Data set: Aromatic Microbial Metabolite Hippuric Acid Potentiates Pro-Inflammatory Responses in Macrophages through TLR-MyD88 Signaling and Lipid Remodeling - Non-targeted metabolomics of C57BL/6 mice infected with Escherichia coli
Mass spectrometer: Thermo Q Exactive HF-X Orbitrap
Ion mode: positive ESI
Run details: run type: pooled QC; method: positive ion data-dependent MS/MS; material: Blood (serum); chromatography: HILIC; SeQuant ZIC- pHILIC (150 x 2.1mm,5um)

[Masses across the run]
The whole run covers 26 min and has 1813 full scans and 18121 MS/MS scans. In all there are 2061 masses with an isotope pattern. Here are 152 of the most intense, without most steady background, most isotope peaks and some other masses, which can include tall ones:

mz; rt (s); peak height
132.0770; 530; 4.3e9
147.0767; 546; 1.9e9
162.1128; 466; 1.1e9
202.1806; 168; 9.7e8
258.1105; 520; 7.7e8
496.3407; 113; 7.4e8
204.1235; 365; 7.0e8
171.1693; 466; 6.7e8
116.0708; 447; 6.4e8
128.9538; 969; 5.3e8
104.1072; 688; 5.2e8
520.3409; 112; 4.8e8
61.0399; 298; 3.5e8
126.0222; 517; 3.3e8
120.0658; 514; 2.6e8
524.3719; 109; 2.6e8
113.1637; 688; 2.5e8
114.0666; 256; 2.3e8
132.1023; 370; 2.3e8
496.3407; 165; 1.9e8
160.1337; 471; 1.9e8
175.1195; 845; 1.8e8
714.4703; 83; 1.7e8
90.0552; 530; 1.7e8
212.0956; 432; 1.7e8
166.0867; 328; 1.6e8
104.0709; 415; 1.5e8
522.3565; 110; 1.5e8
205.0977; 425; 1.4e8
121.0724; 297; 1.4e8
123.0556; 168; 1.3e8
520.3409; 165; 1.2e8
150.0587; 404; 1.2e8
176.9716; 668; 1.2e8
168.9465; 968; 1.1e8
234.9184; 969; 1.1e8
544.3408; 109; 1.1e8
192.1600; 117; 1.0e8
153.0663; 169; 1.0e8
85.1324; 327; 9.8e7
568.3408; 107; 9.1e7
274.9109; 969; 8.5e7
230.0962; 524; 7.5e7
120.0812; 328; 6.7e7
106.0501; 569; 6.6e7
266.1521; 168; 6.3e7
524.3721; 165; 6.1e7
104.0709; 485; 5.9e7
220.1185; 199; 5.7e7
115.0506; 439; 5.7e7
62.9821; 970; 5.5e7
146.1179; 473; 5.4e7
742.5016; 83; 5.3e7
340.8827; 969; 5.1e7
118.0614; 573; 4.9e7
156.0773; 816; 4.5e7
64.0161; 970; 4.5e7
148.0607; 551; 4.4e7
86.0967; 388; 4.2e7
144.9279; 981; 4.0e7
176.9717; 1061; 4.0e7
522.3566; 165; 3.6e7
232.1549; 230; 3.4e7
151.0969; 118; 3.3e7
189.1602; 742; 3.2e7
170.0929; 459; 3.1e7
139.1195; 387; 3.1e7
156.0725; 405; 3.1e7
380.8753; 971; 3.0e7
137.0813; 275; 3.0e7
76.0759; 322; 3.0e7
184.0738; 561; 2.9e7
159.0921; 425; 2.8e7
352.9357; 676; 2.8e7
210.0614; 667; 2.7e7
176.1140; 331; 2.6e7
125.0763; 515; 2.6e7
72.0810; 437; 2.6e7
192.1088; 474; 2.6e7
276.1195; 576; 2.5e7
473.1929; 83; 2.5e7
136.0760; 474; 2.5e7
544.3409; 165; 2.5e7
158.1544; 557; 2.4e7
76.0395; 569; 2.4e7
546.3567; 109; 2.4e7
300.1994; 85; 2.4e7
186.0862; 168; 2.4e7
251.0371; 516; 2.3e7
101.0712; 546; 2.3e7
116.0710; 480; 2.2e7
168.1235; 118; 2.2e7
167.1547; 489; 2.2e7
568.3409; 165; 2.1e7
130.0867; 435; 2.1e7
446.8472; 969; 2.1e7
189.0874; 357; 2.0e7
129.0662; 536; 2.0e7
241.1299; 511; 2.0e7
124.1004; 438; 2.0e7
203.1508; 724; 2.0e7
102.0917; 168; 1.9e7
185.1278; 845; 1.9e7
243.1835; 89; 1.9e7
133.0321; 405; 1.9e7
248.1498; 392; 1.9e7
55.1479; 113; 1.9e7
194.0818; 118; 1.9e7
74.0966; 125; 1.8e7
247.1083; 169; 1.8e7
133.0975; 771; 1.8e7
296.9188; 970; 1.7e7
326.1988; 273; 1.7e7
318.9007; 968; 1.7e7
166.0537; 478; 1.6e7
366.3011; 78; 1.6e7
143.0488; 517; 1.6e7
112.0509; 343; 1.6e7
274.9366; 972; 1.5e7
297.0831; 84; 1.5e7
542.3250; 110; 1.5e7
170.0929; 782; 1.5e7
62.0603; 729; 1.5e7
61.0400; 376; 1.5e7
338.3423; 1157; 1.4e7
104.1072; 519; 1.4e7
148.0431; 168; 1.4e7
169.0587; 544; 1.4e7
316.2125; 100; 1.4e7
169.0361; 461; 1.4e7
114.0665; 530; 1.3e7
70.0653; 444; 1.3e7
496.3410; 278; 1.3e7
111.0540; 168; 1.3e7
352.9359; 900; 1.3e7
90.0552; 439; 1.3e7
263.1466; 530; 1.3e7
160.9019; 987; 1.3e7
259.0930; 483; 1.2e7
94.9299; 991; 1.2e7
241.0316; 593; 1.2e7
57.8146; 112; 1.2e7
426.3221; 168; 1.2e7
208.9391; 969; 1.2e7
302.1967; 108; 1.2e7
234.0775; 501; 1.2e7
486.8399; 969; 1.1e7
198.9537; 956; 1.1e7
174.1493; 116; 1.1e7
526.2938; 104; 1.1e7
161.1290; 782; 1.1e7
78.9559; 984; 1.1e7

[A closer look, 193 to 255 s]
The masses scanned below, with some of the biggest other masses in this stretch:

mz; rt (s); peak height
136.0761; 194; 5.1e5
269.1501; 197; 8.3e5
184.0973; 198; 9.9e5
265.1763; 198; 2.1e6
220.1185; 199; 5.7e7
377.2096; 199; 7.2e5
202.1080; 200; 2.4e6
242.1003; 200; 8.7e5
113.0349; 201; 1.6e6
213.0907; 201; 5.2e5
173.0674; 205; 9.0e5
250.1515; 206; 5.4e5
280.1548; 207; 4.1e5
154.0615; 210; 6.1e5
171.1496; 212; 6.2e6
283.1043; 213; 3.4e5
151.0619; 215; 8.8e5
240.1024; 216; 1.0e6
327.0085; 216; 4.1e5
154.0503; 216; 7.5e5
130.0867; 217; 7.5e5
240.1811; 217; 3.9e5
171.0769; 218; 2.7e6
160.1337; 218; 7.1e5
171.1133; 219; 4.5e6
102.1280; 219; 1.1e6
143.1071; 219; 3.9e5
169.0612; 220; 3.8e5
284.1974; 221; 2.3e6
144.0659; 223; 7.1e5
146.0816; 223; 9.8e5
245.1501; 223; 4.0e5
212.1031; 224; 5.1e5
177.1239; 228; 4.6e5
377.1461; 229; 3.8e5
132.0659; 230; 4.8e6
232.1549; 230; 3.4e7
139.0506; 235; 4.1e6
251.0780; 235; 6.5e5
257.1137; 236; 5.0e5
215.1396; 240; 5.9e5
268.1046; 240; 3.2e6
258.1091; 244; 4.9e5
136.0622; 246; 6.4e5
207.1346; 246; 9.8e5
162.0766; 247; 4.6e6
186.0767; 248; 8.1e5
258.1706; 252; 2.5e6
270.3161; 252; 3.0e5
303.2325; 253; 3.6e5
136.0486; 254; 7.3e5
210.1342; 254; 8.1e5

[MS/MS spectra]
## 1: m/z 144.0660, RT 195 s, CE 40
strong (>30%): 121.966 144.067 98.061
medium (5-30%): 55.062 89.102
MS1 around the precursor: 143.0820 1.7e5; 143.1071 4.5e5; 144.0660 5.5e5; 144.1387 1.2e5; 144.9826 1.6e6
Neutral losses: CH2O2 to 98.061. Ion formula probably C6H10NO3+.

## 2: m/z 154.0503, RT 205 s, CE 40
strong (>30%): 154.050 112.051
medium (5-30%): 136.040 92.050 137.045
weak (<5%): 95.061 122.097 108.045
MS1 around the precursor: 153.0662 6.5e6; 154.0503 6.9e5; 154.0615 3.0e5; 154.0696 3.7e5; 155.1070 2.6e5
Peaks explained: 136.040 C7H6NO2+, 92.050 C6H6N+. C7H8NO3+; most likely C7H7NO3 as [M+H]+. No structure assigned. The spectrum may be mixed.

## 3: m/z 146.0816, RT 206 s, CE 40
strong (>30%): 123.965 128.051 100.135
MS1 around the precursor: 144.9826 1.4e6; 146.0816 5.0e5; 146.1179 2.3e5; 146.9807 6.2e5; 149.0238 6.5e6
Ion formula probably C6H12NO3+.

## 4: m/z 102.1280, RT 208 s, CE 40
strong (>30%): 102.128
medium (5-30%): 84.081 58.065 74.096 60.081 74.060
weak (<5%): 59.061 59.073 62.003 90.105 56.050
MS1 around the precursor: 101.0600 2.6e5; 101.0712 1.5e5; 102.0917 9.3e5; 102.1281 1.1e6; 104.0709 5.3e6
Neutral losses: C2H4 to 74.096, C3H6 to 60.081. The ion is C6H16N+. A better scan would help confirm this. The spectrum may be mixed.

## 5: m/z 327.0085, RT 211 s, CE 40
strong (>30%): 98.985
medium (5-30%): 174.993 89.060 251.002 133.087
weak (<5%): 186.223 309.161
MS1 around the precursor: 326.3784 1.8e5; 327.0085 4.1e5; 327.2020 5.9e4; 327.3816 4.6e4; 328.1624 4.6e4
Ion formula probably C9H19Cl3O4P+. Estimated probability 0.88. Likely class: Organic phosphoric acids and derivatives.

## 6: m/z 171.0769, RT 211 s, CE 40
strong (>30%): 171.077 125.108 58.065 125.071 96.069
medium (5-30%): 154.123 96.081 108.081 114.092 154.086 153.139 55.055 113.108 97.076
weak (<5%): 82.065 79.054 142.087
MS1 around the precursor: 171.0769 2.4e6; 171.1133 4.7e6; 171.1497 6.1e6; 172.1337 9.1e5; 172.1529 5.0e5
Neutral losses: CH2O2 to 125.071. Ion formula probably C7H11N2O3+. Estimated probability 0.63. The spectrum may be mixed.
Possible structures for C7H10N2O3 [M+H]+ (probability):
- 1-methyl-5-imidazolelactic acid, Cn1cncc1CC(O)C(=O)O 49%
- not listed 51%

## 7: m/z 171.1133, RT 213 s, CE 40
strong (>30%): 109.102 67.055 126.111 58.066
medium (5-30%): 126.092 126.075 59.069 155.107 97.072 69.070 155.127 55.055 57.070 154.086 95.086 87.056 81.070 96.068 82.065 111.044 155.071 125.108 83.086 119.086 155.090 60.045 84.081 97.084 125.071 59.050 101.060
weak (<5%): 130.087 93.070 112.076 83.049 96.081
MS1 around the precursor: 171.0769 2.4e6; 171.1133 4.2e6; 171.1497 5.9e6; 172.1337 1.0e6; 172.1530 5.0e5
Ion formula probably C8H15N2O2+. The spectrum may be mixed.

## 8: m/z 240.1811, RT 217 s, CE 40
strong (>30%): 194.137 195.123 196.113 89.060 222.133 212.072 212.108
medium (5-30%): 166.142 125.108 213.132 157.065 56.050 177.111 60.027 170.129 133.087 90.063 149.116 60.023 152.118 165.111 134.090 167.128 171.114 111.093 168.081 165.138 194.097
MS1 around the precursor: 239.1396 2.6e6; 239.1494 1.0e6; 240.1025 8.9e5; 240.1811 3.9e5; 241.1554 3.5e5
Neutral losses: C2H7N to 195.123. Ion formula probably C10H26NO5+. The call may need more than this one scan. The spectrum may be mixed.

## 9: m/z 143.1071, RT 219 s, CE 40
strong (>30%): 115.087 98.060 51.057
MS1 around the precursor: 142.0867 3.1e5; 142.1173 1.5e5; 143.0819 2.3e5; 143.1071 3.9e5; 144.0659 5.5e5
The ion is C8H15O2+.

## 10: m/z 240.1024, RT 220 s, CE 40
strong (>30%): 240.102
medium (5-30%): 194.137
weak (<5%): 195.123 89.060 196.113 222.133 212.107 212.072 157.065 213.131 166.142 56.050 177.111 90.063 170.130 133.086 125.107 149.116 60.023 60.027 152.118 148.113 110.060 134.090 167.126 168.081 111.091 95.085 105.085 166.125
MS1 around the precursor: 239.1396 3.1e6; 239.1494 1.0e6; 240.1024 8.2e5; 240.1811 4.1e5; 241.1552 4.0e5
Neutral losses: CO to 212.107, CO2 to 196.113. Ion formula probably C15H14NO2+. The call may need more than this one scan. The spectrum may be mixed.

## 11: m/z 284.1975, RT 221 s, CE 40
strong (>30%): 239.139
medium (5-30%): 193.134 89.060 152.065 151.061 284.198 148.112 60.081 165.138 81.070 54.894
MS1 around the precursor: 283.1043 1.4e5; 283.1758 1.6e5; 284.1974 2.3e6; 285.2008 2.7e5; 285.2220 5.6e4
Neutral losses: C2H7N to 239.139, C3H9NO2 to 193.134. Peaks explained: 239.139 C12H19N2O3+, 193.134 C11H17N2O+. Ion formula probably C14H26N3O3+. Estimated probability 0.57.

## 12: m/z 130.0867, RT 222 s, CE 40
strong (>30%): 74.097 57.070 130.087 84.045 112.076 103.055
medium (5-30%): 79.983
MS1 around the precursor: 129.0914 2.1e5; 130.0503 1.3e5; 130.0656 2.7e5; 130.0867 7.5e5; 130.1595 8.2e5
Neutral losses: H2O to 112.076, C2H6O to 84.045. C6H12NO2+; most likely C6H11NO2 as [M+H]+. No structure assigned. Estimated probability 0.83. The spectrum may be mixed.

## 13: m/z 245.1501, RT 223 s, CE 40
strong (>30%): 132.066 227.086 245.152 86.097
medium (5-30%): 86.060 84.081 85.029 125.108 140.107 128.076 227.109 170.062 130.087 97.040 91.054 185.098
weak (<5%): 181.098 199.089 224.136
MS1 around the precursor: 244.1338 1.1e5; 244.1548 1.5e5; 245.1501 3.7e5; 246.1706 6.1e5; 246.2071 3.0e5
C11H21N2O4+; most likely C11H20N2O4 as [M+H]+. No structure assigned. Estimated probability 0.95. Likely class: Carboxylic acids and derivatives.
Possible structures for C11H20N2O4 [M+H]+ (probability):
- CC(C)CC(N)C(=O)N1CC(O)CC1C(=O)O 13%
- isoleucyl-hydroxyproline, CCC(C)C(N)C(=O)N1CC(O)CC1C(=O)O 7%
- not listed 80%

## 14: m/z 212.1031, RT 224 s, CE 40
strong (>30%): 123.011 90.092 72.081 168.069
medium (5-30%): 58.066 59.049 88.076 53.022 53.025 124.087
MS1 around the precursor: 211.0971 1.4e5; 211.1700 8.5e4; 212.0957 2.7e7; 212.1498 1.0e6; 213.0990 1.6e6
Small ions: 90.092 C4H12NO+, 88.076 C4H10NO+, 72.081 C4H10N+, 59.049 C3H7O+, 58.066 C3H8N+. No confident formula. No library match. The spectrum may be mixed.

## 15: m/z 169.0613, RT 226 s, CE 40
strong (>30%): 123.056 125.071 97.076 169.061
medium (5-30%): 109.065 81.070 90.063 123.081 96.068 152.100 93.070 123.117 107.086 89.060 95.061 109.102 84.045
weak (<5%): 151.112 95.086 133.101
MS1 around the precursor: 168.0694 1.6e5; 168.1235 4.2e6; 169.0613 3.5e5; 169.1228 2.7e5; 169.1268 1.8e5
C7H9N2O3+; most likely C7H8N2O3 as [M+H]+. No structure assigned. Estimated probability 0.93.

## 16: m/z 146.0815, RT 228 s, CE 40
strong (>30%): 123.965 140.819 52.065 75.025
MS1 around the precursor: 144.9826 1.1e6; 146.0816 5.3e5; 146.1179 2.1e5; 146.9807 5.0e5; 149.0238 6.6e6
The ion is C6H12NO3+.

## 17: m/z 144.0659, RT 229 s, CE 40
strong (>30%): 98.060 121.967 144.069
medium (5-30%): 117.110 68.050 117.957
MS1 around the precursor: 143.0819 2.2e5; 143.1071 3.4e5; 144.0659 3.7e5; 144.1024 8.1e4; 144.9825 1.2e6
Neutral losses: CH2O2 to 98.060. Assigned product ions: 98.060 C5H8NO+, 68.050 C4H6N+. The ion is C6H10NO3+.

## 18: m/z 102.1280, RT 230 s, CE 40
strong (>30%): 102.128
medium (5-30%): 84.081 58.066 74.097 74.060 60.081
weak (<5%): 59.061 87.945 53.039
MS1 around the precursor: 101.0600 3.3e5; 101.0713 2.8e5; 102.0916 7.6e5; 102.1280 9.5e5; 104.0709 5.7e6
Neutral losses: C2H4 to 74.097, C3H6 to 60.081. Ion formula probably C6H16N+.

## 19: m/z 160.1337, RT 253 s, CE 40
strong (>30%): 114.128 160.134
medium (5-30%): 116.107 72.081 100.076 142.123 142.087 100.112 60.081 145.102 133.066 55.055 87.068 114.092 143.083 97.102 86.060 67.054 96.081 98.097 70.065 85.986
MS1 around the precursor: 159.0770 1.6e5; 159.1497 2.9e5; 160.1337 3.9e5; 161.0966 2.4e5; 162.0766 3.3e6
The ion is C8H18NO2+. Estimated probability 1.00. Likely class: Carboxylic acids and derivatives.

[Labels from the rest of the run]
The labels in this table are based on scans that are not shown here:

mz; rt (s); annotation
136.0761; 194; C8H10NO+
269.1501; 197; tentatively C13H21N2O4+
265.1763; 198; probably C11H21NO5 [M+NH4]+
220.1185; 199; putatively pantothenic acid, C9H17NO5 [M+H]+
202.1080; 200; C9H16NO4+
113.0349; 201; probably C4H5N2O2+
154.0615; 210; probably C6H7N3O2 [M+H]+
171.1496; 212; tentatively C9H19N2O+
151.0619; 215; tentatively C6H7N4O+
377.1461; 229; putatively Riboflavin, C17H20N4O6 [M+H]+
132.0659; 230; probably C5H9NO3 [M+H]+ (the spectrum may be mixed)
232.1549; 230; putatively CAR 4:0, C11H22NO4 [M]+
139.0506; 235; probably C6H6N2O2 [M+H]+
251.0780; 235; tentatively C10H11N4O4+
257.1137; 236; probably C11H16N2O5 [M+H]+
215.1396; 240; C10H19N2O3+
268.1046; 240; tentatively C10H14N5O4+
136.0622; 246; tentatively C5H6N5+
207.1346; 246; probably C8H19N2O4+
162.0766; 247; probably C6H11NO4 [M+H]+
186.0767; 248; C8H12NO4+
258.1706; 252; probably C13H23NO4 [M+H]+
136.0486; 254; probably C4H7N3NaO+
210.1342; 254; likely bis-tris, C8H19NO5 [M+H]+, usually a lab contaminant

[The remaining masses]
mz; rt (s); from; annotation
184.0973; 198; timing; probably [M+H-2H2O]+ of the molecule that gives 220.1185 (putatively pantothenic acid)
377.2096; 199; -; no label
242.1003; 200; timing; probably [M+Na]+ of the molecule that gives 220.1185 (putatively pantothenic acid)
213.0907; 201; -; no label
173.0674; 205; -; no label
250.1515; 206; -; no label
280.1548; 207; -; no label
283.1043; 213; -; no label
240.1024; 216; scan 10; tentatively C15H14NO2+ (the spectrum may be mixed)
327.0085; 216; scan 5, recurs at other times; tentatively C9H19Cl3O4P+ (perhaps background, or a peak's tail)
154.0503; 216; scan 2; probably C7H7NO3 [M+H]+ (the spectrum may be mixed)
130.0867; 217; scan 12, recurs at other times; probably C6H11NO2 [M+H]+ (the spectrum may be mixed) (perhaps background, or a peak's tail)
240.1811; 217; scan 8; tentatively C10H26NO5+ (the spectrum may be mixed)
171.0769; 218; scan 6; tentatively C7H11N2O3+ (the spectrum may be mixed)
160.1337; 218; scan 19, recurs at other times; C8H18NO2+ (perhaps background, or a peak's tail)
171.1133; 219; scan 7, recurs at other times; tentatively C8H15N2O2+ (the spectrum may be mixed) (perhaps background, or a peak's tail)
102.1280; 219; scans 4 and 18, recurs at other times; probably C6H16N+ (the spectrum may be mixed) (perhaps background, or a peak's tail)
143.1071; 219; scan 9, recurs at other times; probably C8H15O2+ (perhaps background, or a peak's tail)
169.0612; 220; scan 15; probably C7H8N2O3 [M+H]+
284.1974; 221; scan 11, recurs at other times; tentatively C14H26N3O3+ (perhaps background, or a peak's tail)
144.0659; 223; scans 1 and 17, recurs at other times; tentatively C6H10NO3+ (perhaps background, or a peak's tail)
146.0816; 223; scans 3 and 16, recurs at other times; tentatively C6H12NO3+ (perhaps background, or a peak's tail)
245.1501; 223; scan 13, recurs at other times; probably C11H20N2O4 [M+H]+ (perhaps background, or a peak's tail)
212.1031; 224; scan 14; no label
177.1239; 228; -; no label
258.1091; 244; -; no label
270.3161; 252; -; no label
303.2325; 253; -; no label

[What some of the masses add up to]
- At 199 s, 3 masses probably come from one molecule, putatively pantothenic acid (C9H17NO5): 220.1185 [M+H]+, 242.1003 [M+Na]+ and 184.0973 [M+H-2H2O]+.